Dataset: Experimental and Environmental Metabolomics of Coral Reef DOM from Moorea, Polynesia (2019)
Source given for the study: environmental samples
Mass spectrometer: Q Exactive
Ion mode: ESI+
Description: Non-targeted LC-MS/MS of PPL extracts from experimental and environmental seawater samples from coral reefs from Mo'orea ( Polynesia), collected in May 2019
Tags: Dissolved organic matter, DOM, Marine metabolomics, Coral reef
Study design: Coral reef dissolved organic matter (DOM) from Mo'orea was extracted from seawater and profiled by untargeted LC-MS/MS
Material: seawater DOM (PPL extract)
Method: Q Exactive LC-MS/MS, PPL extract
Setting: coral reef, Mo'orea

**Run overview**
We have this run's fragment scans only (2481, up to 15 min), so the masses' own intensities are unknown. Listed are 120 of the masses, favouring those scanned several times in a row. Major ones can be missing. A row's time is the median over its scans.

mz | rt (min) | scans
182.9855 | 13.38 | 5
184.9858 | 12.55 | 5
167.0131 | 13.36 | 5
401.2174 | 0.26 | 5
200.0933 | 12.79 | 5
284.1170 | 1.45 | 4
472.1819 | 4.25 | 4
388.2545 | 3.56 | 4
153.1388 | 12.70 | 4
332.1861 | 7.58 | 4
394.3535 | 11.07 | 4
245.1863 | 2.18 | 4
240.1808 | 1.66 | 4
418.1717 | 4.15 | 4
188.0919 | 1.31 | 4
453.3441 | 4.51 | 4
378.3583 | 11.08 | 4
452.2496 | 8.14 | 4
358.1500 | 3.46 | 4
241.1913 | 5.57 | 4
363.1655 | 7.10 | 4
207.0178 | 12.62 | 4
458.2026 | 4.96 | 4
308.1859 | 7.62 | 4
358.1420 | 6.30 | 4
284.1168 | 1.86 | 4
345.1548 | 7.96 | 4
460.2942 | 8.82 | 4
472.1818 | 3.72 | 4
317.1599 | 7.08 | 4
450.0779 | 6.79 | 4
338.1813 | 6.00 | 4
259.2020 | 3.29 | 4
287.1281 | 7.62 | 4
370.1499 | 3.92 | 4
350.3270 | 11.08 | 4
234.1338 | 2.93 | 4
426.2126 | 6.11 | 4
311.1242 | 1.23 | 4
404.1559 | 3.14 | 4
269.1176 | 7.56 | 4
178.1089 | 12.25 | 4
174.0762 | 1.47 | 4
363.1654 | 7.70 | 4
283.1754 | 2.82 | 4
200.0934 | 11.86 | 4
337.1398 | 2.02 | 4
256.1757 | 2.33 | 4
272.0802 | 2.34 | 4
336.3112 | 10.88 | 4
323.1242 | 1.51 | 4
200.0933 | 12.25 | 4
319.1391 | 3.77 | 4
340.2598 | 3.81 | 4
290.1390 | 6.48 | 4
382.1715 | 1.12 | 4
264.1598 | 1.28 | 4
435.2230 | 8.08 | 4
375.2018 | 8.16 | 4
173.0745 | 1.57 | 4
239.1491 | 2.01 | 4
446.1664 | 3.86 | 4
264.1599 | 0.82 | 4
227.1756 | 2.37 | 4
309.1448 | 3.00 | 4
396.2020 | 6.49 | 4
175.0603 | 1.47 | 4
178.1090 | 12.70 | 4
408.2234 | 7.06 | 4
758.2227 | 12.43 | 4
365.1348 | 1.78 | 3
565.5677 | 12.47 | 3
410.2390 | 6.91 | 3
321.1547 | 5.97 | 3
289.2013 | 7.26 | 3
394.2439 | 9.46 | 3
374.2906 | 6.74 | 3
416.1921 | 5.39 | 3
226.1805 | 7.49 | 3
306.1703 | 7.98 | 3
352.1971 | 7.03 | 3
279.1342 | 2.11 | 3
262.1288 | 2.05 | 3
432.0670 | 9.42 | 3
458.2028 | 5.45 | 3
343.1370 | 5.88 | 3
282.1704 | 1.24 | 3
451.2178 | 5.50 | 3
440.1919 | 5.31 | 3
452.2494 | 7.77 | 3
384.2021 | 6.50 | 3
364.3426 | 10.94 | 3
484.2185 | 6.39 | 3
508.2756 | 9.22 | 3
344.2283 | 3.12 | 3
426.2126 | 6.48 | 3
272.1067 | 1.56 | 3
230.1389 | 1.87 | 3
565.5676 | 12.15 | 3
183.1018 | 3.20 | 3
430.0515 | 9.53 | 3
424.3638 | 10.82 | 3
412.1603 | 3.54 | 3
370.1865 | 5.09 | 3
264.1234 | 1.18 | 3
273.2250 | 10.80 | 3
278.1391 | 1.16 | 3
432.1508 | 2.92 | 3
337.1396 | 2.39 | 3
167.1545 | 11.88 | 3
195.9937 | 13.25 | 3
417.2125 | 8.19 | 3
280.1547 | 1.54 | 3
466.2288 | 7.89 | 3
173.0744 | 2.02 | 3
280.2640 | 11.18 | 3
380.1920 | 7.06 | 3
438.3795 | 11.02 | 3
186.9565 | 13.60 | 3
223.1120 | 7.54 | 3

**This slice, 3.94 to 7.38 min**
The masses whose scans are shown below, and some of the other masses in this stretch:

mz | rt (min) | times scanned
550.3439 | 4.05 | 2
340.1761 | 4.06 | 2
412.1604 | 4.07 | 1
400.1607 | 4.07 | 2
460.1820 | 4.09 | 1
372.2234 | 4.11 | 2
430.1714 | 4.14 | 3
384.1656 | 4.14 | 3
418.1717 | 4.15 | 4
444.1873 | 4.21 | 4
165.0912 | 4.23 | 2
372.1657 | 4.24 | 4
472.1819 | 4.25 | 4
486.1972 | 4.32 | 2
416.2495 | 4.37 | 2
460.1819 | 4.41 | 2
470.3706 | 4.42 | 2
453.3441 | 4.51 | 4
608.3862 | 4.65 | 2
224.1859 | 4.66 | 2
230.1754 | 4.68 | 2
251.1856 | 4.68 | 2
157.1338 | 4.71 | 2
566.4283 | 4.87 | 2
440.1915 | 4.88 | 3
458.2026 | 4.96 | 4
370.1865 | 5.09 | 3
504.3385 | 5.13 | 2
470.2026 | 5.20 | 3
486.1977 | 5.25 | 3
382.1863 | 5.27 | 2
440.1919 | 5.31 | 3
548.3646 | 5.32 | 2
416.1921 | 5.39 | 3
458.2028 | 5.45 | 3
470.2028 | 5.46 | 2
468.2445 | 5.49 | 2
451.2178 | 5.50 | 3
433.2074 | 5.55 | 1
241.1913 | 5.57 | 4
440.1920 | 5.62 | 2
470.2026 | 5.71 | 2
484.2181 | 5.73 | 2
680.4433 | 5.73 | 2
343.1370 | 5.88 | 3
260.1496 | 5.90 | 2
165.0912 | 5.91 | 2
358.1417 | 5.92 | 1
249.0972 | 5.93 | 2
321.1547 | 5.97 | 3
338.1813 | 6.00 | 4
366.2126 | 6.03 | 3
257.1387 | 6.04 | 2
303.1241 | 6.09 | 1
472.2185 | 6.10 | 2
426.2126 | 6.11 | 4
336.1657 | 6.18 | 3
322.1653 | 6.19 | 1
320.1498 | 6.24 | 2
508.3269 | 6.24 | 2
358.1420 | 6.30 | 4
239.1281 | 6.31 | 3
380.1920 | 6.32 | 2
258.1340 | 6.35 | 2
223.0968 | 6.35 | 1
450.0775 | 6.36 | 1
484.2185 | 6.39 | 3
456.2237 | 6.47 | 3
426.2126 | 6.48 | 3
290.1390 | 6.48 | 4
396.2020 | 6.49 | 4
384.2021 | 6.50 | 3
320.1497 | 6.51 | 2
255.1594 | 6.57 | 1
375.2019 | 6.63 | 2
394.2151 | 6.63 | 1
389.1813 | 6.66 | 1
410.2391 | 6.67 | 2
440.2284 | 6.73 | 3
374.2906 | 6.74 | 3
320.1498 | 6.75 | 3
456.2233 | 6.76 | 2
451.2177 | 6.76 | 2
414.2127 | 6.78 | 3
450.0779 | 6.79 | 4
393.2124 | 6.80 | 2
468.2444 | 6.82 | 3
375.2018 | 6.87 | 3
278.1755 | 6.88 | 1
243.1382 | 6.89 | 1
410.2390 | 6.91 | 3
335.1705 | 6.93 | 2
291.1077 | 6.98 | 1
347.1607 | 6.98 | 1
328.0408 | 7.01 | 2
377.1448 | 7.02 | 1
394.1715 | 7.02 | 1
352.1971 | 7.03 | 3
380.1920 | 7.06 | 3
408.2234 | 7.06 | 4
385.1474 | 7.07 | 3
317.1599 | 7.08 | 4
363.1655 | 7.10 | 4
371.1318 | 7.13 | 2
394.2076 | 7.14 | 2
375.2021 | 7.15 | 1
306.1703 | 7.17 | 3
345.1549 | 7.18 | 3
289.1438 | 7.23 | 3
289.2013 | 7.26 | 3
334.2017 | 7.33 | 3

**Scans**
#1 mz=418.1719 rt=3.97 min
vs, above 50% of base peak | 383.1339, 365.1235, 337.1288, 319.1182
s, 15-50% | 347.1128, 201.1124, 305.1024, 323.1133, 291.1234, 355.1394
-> Ion C18H28NO10+, likely [M+NH4]+ of C18H24O10; structure open.
Peak formulas, by exact mass: 201.1124 = C10H17O4+; 291.1234 = C16H19O5+; 305.1024 = C16H17O6+; 319.1182 = C17H19O6+; 323.1133 = C16H19O7+; 337.1288 = C17H21O7+; 347.1128 = C18H19O7+; 355.1394 = C17H23O8+ (CH5NO2 lost); 365.1235 = C18H21O8+ (2 H2O + NH3 lost); 383.1339 = C18H23O9+ (H2O + NH3 lost)

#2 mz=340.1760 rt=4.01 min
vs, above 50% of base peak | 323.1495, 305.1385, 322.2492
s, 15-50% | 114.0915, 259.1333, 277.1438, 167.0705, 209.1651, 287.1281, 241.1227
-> Composition C17H26NO6+; not identified further.
Peak formulas, by exact mass: 167.0705 = C9H11O3+ (C8H15NO3 lost); 241.1227 = C16H17O2+; 259.1333 = C16H19O3+; 277.1438 = C16H21O4+ (CH5NO2 lost); 287.1281 = C17H19O4+ (2 H2O + NH3 lost); 305.1385 = C17H21O5+ (H2O + NH3 lost); 323.1495 = C17H23O6+ (NH3 lost)

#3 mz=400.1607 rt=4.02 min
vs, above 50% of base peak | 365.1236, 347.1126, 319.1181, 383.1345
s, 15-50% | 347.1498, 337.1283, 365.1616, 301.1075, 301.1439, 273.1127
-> Composition C18H26NO9+; not identified further.
Peak formulas, by exact mass: 273.1127 = C16H17O4+; 301.1075 = C17H17O5+; 319.1181 = C17H19O6+; 337.1283 = C17H21O7+ (CH5NO2 lost); 347.1126 = C18H19O7+ (2 H2O + NH3 lost); 365.1236 = C18H21O8+ (H2O + NH3 lost); 383.1345 = C18H23O9+ (NH3 lost)

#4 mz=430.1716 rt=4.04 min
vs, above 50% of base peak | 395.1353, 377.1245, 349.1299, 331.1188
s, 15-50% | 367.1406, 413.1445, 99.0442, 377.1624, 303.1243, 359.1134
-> Ion C19H28NO10+, likely [M+NH4]+ of C19H24O10; structure open.
Peak formulas, by exact mass: 99.0442 = C5H7O2+; 303.1243 = C17H19O5+; 331.1188 = C18H19O6+; 349.1299 = C18H21O7+; 359.1134 = C19H19O7+; 367.1406 = C18H23O8+ (CH5NO2 lost); 377.1245 = C19H21O8+ (2 H2O + NH3 lost); 395.1353 = C19H23O9+ (H2O + NH3 lost); 413.1445 = C19H25O10+ (NH3 lost)

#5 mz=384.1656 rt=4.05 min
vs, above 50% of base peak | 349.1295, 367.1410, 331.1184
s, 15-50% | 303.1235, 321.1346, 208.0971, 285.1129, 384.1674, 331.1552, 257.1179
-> Composition C18H26NO8+; not identified further.
Peak formulas, by exact mass: 208.0971 = C11H14NO3+ (C7H12O5 lost); 257.1179 = C16H17O3+; 285.1129 = C17H17O4+; 303.1235 = C17H19O5+; 321.1346 = C17H21O6+ (CH5NO2 lost); 331.1184 = C18H19O6+ (2 H2O + NH3 lost); 349.1295 = C18H21O7+ (H2O + NH3 lost); 384.1674 = C18H26NO8+ (precursor)

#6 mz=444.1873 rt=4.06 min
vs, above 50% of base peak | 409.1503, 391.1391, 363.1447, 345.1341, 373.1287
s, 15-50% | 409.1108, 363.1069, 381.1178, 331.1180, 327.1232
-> Ion C20H30NO10+, likely [M+NH4]+ of C20H26O10; structure open.
Peak formulas, by exact mass: 327.1232 = C19H19O5+; 331.1180 = C18H19O6+; 345.1341 = C19H21O6+; 363.1069 = C18H19O8+; 363.1447 = C19H23O7+; 373.1287 = C20H21O7+; 381.1178 = C18H21O9+; 391.1391 = C20H23O8+ (2 H2O + NH3 lost); 409.1503 = C20H25O9+ (H2O + NH3 lost)

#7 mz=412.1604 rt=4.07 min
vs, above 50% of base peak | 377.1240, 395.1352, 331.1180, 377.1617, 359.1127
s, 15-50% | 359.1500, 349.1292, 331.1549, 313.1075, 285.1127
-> Composition C19H26NO9+; not identified further.
Peak formulas, by exact mass: 285.1127 = C17H17O4+; 313.1075 = C18H17O5+; 331.1180 = C18H19O6+; 349.1292 = C18H21O7+ (CH5NO2 lost); 359.1127 = C19H19O7+ (2 H2O + NH3 lost); 377.1240 = C19H21O8+ (H2O + NH3 lost); 395.1352 = C19H23O9+ (NH3 lost)

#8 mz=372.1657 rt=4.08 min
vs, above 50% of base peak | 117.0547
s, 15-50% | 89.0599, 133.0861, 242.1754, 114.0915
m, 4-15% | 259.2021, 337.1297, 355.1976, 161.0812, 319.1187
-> Composition C17H26NO8+; not identified further.
Peak formulas, by exact mass: 89.0599 = C4H9O2+; 117.0547 = C5H9O3+; 133.0861 = C6H13O3+; 161.0812 = C7H13O4+; 242.1754 = C13H24NO3+ (C4H2O5 lost); 319.1187 = C17H19O6+ (2 H2O + NH3 lost); 337.1297 = C17H21O7+ (H2O + NH3 lost)

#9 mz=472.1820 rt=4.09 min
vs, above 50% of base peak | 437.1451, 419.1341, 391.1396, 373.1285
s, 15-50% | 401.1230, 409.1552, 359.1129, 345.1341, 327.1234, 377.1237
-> Ion C21H30NO11+, likely [M+NH4]+ of C21H26O11; structure open.
Peak formulas, by exact mass: 327.1234 = C19H19O5+; 345.1341 = C19H21O6+; 359.1129 = C19H19O7+; 373.1285 = C20H21O7+; 377.1237 = C19H21O8+; 391.1396 = C20H23O8+; 401.1230 = C21H21O8+; 419.1341 = C21H23O9+ (2 H2O + NH3 lost); 437.1451 = C21H25O10+ (H2O + NH3 lost)

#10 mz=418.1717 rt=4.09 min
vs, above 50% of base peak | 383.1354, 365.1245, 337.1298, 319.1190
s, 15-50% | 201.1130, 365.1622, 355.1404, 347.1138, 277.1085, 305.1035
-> Ion C18H28NO10+, likely [M+NH4]+ of C18H24O10; structure open.
Peak formulas, by exact mass: 201.1130 = C10H17O4+; 277.1085 = C15H17O5+; 305.1035 = C16H17O6+; 319.1190 = C17H19O6+; 337.1298 = C17H21O7+; 347.1138 = C18H19O7+; 355.1404 = C17H23O8+ (CH5NO2 lost); 365.1245 = C18H21O8+ (2 H2O + NH3 lost); 383.1354 = C18H23O9+ (H2O + NH3 lost)

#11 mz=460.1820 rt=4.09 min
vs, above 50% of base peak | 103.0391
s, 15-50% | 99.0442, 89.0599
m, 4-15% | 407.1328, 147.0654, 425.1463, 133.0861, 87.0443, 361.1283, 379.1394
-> Ion C20H30NO11+, likely [M+NH4]+ of C20H26O11; structure open.
Peak formulas, by exact mass: 87.0443 = C4H7O2+; 89.0599 = C4H9O2+; 99.0442 = C5H7O2+; 103.0391 = C4H7O3+; 133.0861 = C6H13O3+; 147.0654 = C6H11O4+; 361.1283 = C19H21O7+; 379.1394 = C19H23O8+; 407.1328 = C20H23O9+ (2 H2O + NH3 lost); 425.1463 = C20H25O10+ (H2O + NH3 lost)

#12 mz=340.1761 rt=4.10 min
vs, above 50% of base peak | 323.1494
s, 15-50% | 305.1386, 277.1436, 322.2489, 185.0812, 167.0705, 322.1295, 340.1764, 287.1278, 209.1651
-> Composition C17H26NO6+; not identified further.
Peak formulas, by exact mass: 167.0705 = C9H11O3+ (C8H15NO3 lost); 185.0812 = C9H13O4+ (C8H13NO2 lost); 277.1436 = C16H21O4+ (CH5NO2 lost); 287.1278 = C17H19O4+ (2 H2O + NH3 lost); 305.1386 = C17H21O5+ (H2O + NH3 lost); 323.1494 = C17H23O6+ (NH3 lost); 340.1764 = C17H26NO6+ (precursor)

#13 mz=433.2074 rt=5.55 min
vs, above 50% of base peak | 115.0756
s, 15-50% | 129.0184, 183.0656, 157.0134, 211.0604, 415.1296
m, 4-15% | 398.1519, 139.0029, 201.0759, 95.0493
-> Ion formula probably C20H33O10+.
Peak formulas, by exact mass: 95.0493 = C6H7O+; 115.0756 = C6H11O2+; 129.0184 = C5H5O4+; 157.0134 = C6H5O5+; 183.0656 = C9H11O4+; 201.0759 = C9H13O5+; 211.0604 = C10H11O5+

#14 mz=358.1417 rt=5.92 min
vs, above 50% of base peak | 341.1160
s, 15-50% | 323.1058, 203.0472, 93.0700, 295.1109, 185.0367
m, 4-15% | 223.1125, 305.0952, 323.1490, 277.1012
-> Precursor loses NH3 to 341.1160. Tentative formulas, best first: C16H25NO6P+ 0.72; C17H25ClNO5+ 0.14; C21H21NNaO3+ 0.11. Under C16H25NO6P+: peaks explained: 341.1160 C16H22O6P+, 323.1058 C16H20O5P+, 305.0952 C16H18O4P+, 203.0472 C8H12O4P+, 185.0367 C8H10O3P+, 93.0700 C7H9+.

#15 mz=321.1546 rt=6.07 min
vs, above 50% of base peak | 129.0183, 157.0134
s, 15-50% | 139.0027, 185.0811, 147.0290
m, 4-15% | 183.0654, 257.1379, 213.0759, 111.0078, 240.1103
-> Ion C14H25O8+, likely [M+H]+ of C14H24O8; structure open. Class: Carboxylic acids and derivatives.
Peak formulas, by exact mass: 111.0078 = C5H3O3+; 129.0183 = C5H5O4+ (C9H20O4 lost); 147.0290 = C5H7O5+ (C9H18O3 lost); 157.0134 = C6H5O5+; 185.0811 = C9H13O4+ (C5H12O4 lost); 257.1379 = C13H21O5+ (CH2O2 + H2O lost)

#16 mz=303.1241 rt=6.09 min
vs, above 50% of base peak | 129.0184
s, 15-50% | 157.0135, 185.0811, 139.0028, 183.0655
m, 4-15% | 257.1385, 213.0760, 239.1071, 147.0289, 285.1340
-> Ion formula probably C17H19O5+. May be an in-source fragment.
Peak formulas, by exact mass: 129.0184 = C5H5O4+ (C12H14O lost); 147.0289 = C5H7O5+ (C12H12 lost); 157.0135 = C6H5O5+ (C11H14 lost); 183.0655 = C9H11O4+ (C8H8O lost); 185.0811 = C9H13O4+ (C8H6O lost); 213.0760 = C10H13O5+ (C7H6 lost); 239.1071 = C16H15O2+ (CH2O2 + H2O lost)

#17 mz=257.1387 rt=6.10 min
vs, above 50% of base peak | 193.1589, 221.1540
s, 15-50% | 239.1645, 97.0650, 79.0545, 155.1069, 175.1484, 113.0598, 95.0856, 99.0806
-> Ion C13H21O5+, likely [M+H]+ of C13H20O5; structure open.

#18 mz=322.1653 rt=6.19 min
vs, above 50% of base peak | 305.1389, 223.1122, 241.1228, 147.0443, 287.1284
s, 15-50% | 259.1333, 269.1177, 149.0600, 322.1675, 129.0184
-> Composition C17H24NO5+; not identified further.
Peak formulas, by exact mass: 129.0184 = C5H5O4+ (C12H19NO lost); 147.0443 = C9H7O2+ (C8H17NO3 lost); 149.0600 = C9H9O2+ (C8H15NO3 lost); 223.1122 = C16H15O+; 241.1228 = C16H17O2+; 259.1333 = C16H19O3+ (CH5NO2 lost); 269.1177 = C17H17O3+ (2 H2O + NH3 lost); 287.1284 = C17H19O4+ (H2O + NH3 lost); 305.1389 = C17H21O5+ (NH3 lost); 322.1675 = C17H24NO5+ (precursor)

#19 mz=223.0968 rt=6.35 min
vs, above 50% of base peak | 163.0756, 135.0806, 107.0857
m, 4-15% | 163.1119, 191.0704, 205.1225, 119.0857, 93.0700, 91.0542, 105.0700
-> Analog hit: Genipin | COC(=O)C1=COC(O)C2C(CO)=CCC12 | [M+H-H2O]+ | delta +14.0157 | +CH2. That gives C12H15O4+. The formula is firmer than the structure.
Peak formulas, by exact mass: 91.0542 = C7H7+ (C5H8O4 lost); 93.0700 = C7H9+ (C5H6O4 lost); 105.0700 = C8H9+ (C4H6O4 lost); 107.0857 = C8H11+ (C4H4O4 lost); 119.0857 = C9H11+ (C3H4O4 lost); 135.0806 = C9H11O+ (C3H4O3 lost); 163.0756 = C10H11O2+ (C2H4O2 lost); 191.0704 = C11H11O3+ (CH4O lost)

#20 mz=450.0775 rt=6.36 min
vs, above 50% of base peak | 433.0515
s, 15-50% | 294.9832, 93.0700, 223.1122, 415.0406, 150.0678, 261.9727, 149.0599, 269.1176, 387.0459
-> Precursor loses NH3 to 433.0515, H2O + NH3 to 415.0406. By mass alone: 93.0700 C7H9+.

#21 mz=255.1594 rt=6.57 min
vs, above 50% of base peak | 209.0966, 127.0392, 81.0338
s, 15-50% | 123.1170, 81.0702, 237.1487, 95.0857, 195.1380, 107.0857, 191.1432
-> Composition C14H23O4+; not identified further.
Peak formulas, by exact mass: 81.0338 = C5H5O+ (C9H18O3 lost); 81.0702 = C6H9+ (C8H14O4 lost); 95.0857 = C7H11+ (C7H12O4 lost); 107.0857 = C8H11+ (C6H12O4 lost); 123.1170 = C9H15+ (C5H8O4 lost); 127.0392 = C6H7O3+ (C8H16O lost); 191.1432 = C13H19O+ (CH2O2 + H2O lost); 195.1380 = C12H19O2+ (C2H4O2 lost); 237.1487 = C14H21O3+ (H2O lost)

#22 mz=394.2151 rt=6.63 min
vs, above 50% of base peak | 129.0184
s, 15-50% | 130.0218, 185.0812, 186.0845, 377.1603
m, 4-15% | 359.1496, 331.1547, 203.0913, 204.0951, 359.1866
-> By mass alone: 129.0184 C5H5O4+.

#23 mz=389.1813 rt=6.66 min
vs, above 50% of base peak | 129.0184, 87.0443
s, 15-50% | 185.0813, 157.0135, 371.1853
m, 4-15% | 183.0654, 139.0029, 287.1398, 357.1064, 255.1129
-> Ion C18H29O9+, likely [M+H]+ of C18H28O9; structure open.
Peak formulas, by exact mass: 87.0443 = C4H7O2+; 129.0184 = C5H5O4+; 157.0135 = C6H5O5+; 183.0654 = C9H11O4+; 185.0813 = C9H13O4+

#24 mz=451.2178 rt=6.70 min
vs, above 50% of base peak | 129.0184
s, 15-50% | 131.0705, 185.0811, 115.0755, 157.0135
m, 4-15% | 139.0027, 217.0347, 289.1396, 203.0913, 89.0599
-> Ion C20H35O11+, likely [M+H]+ of C20H34O11; structure open.
Peak formulas, by exact mass: 89.0599 = C4H9O2+; 115.0755 = C6H11O2+; 129.0184 = C5H5O4+; 131.0705 = C6H11O3+; 157.0135 = C6H5O5+; 185.0811 = C9H13O4+; 203.0913 = C9H15O5+; 217.0347 = C8H9O7+

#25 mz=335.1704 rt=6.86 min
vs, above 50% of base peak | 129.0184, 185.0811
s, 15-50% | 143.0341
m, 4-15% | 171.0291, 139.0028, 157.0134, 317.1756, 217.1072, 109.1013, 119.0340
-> Ion C15H27O8+, likely [M+H]+ of C15H26O8; structure open. Class: Carboxylic acids and derivatives.
Peak formulas, by exact mass: 109.1013 = C8H13+; 119.0340 = C4H7O4+; 129.0184 = C5H5O4+; 143.0341 = C6H7O4+ (C9H20O4 lost); 157.0134 = C6H5O5+; 171.0291 = C7H7O5+; 185.0811 = C9H13O4+ (C6H14O4 lost); 217.1072 = C10H17O5+ (C5H10O3 lost)

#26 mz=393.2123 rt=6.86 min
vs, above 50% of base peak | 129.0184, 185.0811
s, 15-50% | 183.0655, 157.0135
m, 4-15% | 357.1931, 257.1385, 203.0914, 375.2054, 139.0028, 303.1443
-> Ion C18H33O9+, likely [M+H]+ of C18H32O9; structure open.
Peak formulas, by exact mass: 129.0184 = C5H5O4+; 157.0135 = C6H5O5+; 183.0655 = C9H11O4+; 185.0811 = C9H13O4+; 203.0914 = C9H15O5+ (C9H18O4 lost); 257.1385 = C13H21O5+ (C5H12O4 lost); 303.1443 = C14H23O7+ (C4H10O2 lost)

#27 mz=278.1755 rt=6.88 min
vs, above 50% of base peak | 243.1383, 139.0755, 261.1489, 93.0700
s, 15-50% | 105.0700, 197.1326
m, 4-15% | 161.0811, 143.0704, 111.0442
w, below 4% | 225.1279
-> Composition C16H24NO3+; not identified further.
Peak formulas, by exact mass: 93.0700 = C7H9+ (C9H15NO3 lost); 105.0700 = C8H9+ (C8H15NO3 lost); 111.0442 = C6H7O2+ (C10H17NO lost); 139.0755 = C8H11O2+ (C8H13NO lost); 143.0704 = C7H11O3+ (C9H13N lost); 197.1326 = C15H17+; 243.1383 = C16H19O2+ (H2O + NH3 lost); 261.1489 = C16H21O3+ (NH3 lost)

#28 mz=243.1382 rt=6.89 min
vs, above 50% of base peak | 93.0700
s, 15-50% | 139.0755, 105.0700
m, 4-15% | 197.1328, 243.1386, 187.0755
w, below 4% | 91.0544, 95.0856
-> Composition C16H19O2+; not identified further.
Peak formulas, by exact mass: 93.0700 = C7H9+ (C9H10O2 lost); 105.0700 = C8H9+ (C8H10O2 lost); 139.0755 = C8H11O2+ (C8H8 lost); 187.0755 = C12H11O2+ (C4H8 lost); 197.1328 = C15H17+ (CH2O2 lost); 243.1386 = C16H19O2+ (precursor)

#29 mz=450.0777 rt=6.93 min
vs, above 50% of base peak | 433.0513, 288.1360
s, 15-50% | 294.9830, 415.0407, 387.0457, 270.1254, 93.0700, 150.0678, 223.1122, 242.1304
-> Precursor loses NH3 to 433.0513, H2O + NH3 to 415.0407. By mass alone: 93.0700 C7H9+.

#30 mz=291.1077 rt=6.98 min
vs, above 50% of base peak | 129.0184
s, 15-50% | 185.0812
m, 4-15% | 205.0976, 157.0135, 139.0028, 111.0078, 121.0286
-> Ion C12H19O8+, likely [M+H]+ of C12H18O8; structure open.
Peak formulas, by exact mass: 111.0078 = C5H3O3+ (C7H16O5 lost); 121.0286 = C7H5O2+; 129.0184 = C5H5O4+ (C7H14O4 lost); 157.0135 = C6H5O5+ (C6H14O3 lost); 185.0812 = C9H13O4+ (C3H6O4 lost)

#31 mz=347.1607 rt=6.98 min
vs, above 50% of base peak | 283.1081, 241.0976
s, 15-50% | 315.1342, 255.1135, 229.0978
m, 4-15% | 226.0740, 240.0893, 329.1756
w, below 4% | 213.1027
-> Ion C18H23N2O5+, likely [M+H]+ of C18H22N2O5; structure open.
Peak formulas, by exact mass: 226.0740 = C13H10N2O2+•; 229.0978 = C13H13N2O2+ (C5H10O3 lost); 241.0976 = C14H13N2O2+ (C4H10O3 lost); 255.1135 = C15H15N2O2+ (C3H8O3 lost); 283.1081 = C16H15N2O3+; 315.1342 = C17H19N2O4+ (CH4O lost)

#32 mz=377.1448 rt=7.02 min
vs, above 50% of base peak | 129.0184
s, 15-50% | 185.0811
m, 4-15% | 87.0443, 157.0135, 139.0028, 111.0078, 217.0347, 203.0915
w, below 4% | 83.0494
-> Composition C16H25O10+; not identified further. Class: Carboxylic acids and derivatives.
Peak formulas, by exact mass: 87.0443 = C4H7O2+; 111.0078 = C5H3O3+; 129.0184 = C5H5O4+; 157.0135 = C6H5O5+; 185.0811 = C9H13O4+ (C7H12O6 lost); 203.0915 = C9H15O5+ (C7H10O5 lost); 217.0347 = C8H9O7+ (C8H16O3 lost)

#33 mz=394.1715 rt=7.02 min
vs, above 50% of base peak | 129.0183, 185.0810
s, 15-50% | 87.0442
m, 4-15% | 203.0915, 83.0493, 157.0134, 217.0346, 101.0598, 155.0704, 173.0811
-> Ion C16H28NO10+, likely [M+NH4]+ of C16H24O10; structure open. Class: Carboxylic acids and derivatives.
Peak formulas, by exact mass: 83.0493 = C5H7O+; 87.0442 = C4H7O2+; 101.0598 = C5H9O2+; 129.0183 = C5H5O4+; 155.0704 = C8H11O3+; 157.0134 = C6H5O5+; 173.0811 = C8H13O4+; 185.0810 = C9H13O4+; 203.0915 = C9H15O5+ (C7H13NO5 lost); 217.0346 = C8H9O7+ (C8H19NO3 lost)

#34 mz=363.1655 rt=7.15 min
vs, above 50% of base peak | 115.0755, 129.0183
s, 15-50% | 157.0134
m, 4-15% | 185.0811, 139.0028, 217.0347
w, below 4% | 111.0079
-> Composition C16H27O9+; not identified further. Class: Carboxylic acids and derivatives.
Peak formulas, by exact mass: 115.0755 = C6H11O2+; 129.0183 = C5H5O4+; 157.0134 = C6H5O5+; 185.0811 = C9H13O4+ (C7H14O5 lost); 217.0347 = C8H9O7+ (C8H18O2 lost)

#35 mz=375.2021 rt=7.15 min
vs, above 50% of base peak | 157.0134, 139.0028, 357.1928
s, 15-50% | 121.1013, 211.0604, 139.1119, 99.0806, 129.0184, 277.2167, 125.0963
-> Ion C18H31O8+, likely [M+H]+ of C18H30O8; structure open.
Peak formulas, by exact mass: 99.0806 = C6H11O+; 121.1013 = C9H13+; 125.0963 = C8H13O+; 129.0184 = C5H5O4+; 139.1119 = C9H15O+; 157.0134 = C6H5O5+

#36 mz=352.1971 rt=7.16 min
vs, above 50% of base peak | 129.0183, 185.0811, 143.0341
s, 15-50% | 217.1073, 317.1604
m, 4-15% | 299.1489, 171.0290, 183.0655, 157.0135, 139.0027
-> Ion C15H30NO8+, likely [M+NH4]+ of C15H26O8; structure open.
Peak formulas, by exact mass: 129.0183 = C5H5O4+; 143.0341 = C6H7O4+; 157.0135 = C6H5O5+; 171.0290 = C7H7O5+; 183.0655 = C9H11O4+; 185.0811 = C9H13O4+; 217.1073 = C10H17O5+ (C5H13NO3 lost); 299.1489 = C15H23O6+ (2 H2O + NH3 lost); 317.1604 = C15H25O7+ (H2O + NH3 lost)

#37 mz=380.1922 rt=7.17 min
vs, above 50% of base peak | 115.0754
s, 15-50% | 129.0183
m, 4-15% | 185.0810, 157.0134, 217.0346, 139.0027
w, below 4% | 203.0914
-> Ion C16H30NO9+, likely [M+NH4]+ of C16H26O9; structure open.
Peak formulas, by exact mass: 115.0754 = C6H11O2+; 129.0183 = C5H5O4+; 157.0134 = C6H5O5+; 185.0810 = C9H13O4+ (C7H17NO5 lost)

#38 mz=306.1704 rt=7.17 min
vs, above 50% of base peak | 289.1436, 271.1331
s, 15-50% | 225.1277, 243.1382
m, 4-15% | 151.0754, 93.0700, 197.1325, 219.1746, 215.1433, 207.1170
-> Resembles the [M+NH4]+ spectrum of 11a-Hydroxy-4,4,9-trimethyl-9-vinyl-1,2,3,4,9,10,11,11a-octahydrodibenzo[c,e]oxepine-5,7-dione (C=CC1(C)C=C2C(=O)OC(=O)C3=C(CCCC3(C)C)C2(O)CC1, m/z 334.2013); the precursor differs by -C2H4. Ion C17H24NO4+, neutral C17H20O4. The formula is firmer than the structure.
Peak formulas, by exact mass: 93.0700 = C7H9+; 197.1325 = C15H17+ (C2H7NO4 lost); 207.1170 = C16H15+; 225.1277 = C16H17O+; 243.1382 = C16H19O2+ (CH5NO2 lost); 271.1331 = C17H19O3+ (H2O + NH3 lost); 289.1436 = C17H21O4+ (NH3 lost)

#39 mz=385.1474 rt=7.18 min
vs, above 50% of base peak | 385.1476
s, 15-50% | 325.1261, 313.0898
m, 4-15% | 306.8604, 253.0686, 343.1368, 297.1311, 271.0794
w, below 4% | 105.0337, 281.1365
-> Comes out with scan 37, and together they fit one molecule, C16H26O9, as [M+NH4]+ there and [M+Na]+ here. So this ion is probably C16H26NaO9+.
Peak formulas, by exact mass: 105.0337 = C7H5O+; 253.0686 = C10H14NaO6+ (C6H12O3 lost); 271.0794 = C10H16NaO7+ (C6H10O2 lost); 281.1365 = C13H22NaO5+ (C3H4O4 lost); 297.1311 = C13H22NaO6+ (C3H4O3 lost); 313.0898 = C12H18NaO8+ (C4H8O lost); 325.1261 = C14H22NaO7+ (C2H4O2 lost); 343.1368 = C14H24NaO8+ (C2H2O lost); 385.1476 = C16H26NaO9+ (precursor)

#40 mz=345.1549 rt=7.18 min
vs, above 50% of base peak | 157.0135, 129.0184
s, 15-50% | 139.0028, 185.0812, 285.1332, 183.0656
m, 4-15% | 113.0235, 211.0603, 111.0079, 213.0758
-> Composition C16H25O8+; not identified further.
Peak formulas, by exact mass: 111.0079 = C5H3O3+; 113.0235 = C5H5O3+; 129.0184 = C5H5O4+; 157.0135 = C6H5O5+ (C10H20O3 lost); 183.0656 = C9H11O4+ (C7H14O4 lost); 185.0812 = C9H13O4+ (C7H12O4 lost); 211.0603 = C10H11O5+ (C6H14O3 lost); 213.0758 = C10H13O5+ (C6H12O3 lost); 285.1332 = C14H21O6+ (C2H4O2 lost)

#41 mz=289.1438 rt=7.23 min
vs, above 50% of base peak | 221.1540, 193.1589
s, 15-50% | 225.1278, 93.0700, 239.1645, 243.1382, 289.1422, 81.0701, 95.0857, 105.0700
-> Elutes with scan 38, and the two masses fit one molecule, C17H20O4, as [M+NH4]+ there and [M+H]+ here. So this ion is probably C17H21O4+.
Peak formulas, by exact mass: 81.0701 = C6H9+; 93.0700 = C7H9+ (C10H12O4 lost); 95.0857 = C7H11+ (C10H10O4 lost); 105.0700 = C8H9+ (C9H12O4 lost); 225.1278 = C16H17O+ (CH2O2 + H2O lost); 243.1382 = C16H19O2+ (CH2O2 lost); 289.1422 = C17H21O4+ (precursor)

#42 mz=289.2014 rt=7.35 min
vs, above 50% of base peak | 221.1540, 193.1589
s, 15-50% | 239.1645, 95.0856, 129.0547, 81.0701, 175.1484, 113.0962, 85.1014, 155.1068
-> Ion C15H29O5+, likely [M+H]+ of C15H28O5; structure open.
Peak formulas, by exact mass: 81.0701 = C6H9+; 85.1014 = C6H13+; 95.0856 = C7H11+ (C8H18O5 lost); 113.0962 = C7H13O+ (C8H16O4 lost); 129.0547 = C6H9O3+ (C9H20O2 lost); 155.1068 = C9H15O2+ (C6H14O3 lost); 175.1484 = C13H19+; 193.1589 = C13H21O+; 221.1540 = C14H21O2+; 239.1645 = C14H23O3+

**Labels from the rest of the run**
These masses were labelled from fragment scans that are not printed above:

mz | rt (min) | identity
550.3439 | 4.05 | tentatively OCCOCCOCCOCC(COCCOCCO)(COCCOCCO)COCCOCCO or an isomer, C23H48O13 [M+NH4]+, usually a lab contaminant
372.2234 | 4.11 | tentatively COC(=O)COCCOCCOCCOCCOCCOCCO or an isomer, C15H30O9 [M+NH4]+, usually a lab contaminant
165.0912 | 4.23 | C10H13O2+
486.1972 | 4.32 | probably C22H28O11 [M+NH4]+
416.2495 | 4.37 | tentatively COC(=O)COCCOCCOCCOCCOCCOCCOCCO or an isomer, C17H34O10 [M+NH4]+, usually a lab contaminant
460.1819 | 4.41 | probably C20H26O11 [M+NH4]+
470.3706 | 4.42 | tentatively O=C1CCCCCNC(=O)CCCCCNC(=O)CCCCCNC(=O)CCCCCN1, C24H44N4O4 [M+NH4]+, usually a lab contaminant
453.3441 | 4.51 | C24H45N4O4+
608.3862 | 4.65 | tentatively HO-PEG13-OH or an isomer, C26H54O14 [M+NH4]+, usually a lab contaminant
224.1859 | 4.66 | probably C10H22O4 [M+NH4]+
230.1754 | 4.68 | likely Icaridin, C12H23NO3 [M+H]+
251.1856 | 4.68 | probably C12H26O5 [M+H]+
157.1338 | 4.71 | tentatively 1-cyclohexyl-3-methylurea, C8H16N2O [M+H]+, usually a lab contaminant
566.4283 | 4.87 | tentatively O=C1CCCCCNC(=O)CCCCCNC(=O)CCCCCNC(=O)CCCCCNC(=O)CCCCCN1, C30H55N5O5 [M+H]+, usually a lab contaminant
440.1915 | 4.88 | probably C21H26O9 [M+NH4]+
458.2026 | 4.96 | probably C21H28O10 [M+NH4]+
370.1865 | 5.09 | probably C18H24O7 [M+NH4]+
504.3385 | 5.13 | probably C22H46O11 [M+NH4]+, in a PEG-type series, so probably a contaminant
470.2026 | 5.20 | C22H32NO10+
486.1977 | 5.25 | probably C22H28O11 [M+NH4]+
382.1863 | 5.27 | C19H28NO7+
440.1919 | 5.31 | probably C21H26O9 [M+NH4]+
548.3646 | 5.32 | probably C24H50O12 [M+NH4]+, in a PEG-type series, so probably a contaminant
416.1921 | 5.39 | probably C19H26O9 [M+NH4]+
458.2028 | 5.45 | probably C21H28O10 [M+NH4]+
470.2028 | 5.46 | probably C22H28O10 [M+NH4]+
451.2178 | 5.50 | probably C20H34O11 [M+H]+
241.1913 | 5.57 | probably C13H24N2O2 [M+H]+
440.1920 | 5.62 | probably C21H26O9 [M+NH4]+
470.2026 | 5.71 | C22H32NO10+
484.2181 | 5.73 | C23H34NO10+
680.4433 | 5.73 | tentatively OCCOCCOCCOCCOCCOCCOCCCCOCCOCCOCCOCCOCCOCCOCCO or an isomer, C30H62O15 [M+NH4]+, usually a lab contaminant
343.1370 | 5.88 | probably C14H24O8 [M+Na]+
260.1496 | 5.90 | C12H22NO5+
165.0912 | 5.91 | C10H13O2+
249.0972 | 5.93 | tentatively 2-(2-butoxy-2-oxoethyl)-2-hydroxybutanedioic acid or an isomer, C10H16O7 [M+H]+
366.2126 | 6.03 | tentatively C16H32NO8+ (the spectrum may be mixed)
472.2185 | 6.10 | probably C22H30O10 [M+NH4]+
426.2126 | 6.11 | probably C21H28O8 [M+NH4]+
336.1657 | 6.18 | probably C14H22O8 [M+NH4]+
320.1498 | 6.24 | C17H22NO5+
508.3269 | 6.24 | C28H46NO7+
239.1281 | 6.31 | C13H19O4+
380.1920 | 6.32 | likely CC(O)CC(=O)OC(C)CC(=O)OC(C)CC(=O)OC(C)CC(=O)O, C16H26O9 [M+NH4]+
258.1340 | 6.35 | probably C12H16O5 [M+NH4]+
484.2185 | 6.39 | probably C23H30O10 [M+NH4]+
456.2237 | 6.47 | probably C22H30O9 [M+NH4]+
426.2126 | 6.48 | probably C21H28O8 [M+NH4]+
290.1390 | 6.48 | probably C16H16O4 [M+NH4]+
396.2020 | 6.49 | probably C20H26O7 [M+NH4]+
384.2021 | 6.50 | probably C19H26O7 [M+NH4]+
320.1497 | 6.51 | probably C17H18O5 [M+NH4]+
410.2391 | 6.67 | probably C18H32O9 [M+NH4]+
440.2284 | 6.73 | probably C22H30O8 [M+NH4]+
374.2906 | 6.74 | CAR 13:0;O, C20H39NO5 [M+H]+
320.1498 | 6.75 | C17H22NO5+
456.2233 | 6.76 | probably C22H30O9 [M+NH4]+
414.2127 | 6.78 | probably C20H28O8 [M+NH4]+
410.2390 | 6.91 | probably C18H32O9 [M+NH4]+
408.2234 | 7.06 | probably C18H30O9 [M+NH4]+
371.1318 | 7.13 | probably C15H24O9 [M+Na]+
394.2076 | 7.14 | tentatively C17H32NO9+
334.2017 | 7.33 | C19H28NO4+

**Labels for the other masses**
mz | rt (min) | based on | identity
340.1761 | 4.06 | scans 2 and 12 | C17H26NO6+
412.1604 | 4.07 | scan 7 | C19H26NO9+
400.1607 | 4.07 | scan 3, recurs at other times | C18H26NO9+ (perhaps background, or a peak's tail)
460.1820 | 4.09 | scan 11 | probably C20H26O11 [M+NH4]+
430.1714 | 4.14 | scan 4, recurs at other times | probably C19H24O10 [M+NH4]+ (perhaps background, or a peak's tail)
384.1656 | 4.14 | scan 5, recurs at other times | C18H26NO8+ (perhaps background, or a peak's tail)
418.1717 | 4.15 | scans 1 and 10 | probably C18H24O10 [M+NH4]+
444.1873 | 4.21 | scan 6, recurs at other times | probably C20H26O10 [M+NH4]+ (perhaps background, or a peak's tail)
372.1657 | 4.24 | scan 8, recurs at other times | C17H26NO8+ (perhaps background, or a peak's tail)
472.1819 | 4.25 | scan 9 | probably C21H26O11 [M+NH4]+
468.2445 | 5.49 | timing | probably [M+NH4]+ of the molecule that gives 451.2178 (C20H34O11)
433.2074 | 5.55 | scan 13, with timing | probably [M+H-H2O]+ of the molecule that gives 451.2178 (C20H34O11)
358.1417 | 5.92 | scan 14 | unknown
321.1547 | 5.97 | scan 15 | probably C14H24O8 [M+H]+
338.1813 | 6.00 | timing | probably [M+NH4]+ of the molecule that gives 321.1547 (C14H24O8)
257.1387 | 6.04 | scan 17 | probably C13H20O5 [M+H]+
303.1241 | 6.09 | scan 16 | tentatively C17H19O5+
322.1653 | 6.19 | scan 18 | C17H24NO5+
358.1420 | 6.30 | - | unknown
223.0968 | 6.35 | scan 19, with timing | probably [M+H-H2O]+ of the molecule that gives 258.1340 (C12H16O5)
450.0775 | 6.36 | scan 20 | unknown
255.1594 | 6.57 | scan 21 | C14H23O4+
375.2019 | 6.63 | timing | probably [M+H-H2O]+ of the molecule that gives 410.2391 (C18H32O9)
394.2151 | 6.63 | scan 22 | unknown
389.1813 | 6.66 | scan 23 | probably C18H28O9 [M+H]+
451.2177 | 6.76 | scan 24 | probably C20H34O11 [M+H]+
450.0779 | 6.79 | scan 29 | unknown
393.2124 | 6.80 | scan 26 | probably C18H32O9 [M+H]+
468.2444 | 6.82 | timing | probably [M+NH4]+ of the molecule that gives 451.2177 (C20H34O11)
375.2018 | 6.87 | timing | probably [M+H-H2O]+ of the molecule that gives 393.2124 (C18H32O9)
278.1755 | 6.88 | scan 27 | C16H24NO3+
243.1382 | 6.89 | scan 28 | C16H19O2+
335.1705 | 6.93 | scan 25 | probably C15H26O8 [M+H]+
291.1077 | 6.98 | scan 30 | probably C12H18O8 [M+H]+
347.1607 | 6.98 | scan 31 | probably C18H22N2O5 [M+H]+
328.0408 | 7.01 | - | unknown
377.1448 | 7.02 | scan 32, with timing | probably [M+H]+ of the molecule that gives 394.1715 (C16H24O10)
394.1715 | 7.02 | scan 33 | probably C16H24O10 [M+NH4]+
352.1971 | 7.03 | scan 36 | probably C15H26O8 [M+NH4]+
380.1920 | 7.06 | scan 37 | probably C16H26O9 [M+NH4]+
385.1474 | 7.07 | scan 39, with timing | probably [M+Na]+ of the molecule that gives 380.1920 (C16H26O9)
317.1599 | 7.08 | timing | probably [M+H-H2O]+ of the molecule that gives 352.1971 (C15H26O8)
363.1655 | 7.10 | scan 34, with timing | probably [M+H]+ of the molecule that gives 380.1920 (C16H26O9)
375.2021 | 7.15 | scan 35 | probably C18H30O8 [M+H]+
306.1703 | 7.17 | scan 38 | probably C17H20O4 [M+NH4]+
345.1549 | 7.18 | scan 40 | C16H25O8+
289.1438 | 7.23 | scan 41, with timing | probably [M+H]+ of the molecule that gives 306.1703 (C17H20O4)
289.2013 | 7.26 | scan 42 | probably C15H28O5 [M+H]+

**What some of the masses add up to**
- At 5.50 min, 3 masses probably come from one molecule, C20H34O11: 451.2178 [M+H]+, 468.2445 [M+NH4]+ and 433.2074 [M+H-H2O]+.
- At 5.97 min, 2 masses probably come from one molecule, C14H24O8: 321.1547 [M+H]+ and 338.1813 [M+NH4]+.
- At 6.35 min, 2 masses probably come from one molecule, C12H16O5: 258.1340 [M+NH4]+ and 223.0968 [M+H-H2O]+.
- At 6.67 min, 2 masses probably come from one molecule, C18H32O9: 410.2391 [M+NH4]+ and 375.2019 [M+H-H2O]+.
- At 6.76 min, 2 masses probably come from one molecule, C20H34O11: 451.2177 [M+H]+ and 468.2444 [M+NH4]+.
- At 6.80 min, 2 masses probably come from one molecule, C18H32O9: 393.2124 [M+H]+ and 375.2018 [M+H-H2O]+.
- At 7.02 min, 2 masses probably come from one molecule, C16H24O10: 394.1715 [M+NH4]+ and 377.1448 [M+H]+.
- At 7.03 min, 2 masses probably come from one molecule, C15H26O8: 352.1971 [M+NH4]+ and 317.1599 [M+H-H2O]+.
- At 7.06 min, 3 masses probably come from one molecule, C16H26O9: 380.1920 [M+NH4]+, 363.1655 [M+H]+ and 385.1474 [M+Na]+.
- At 7.17 min, 2 masses probably come from one molecule, C17H20O4: 306.1703 [M+NH4]+ and 289.1438 [M+H]+.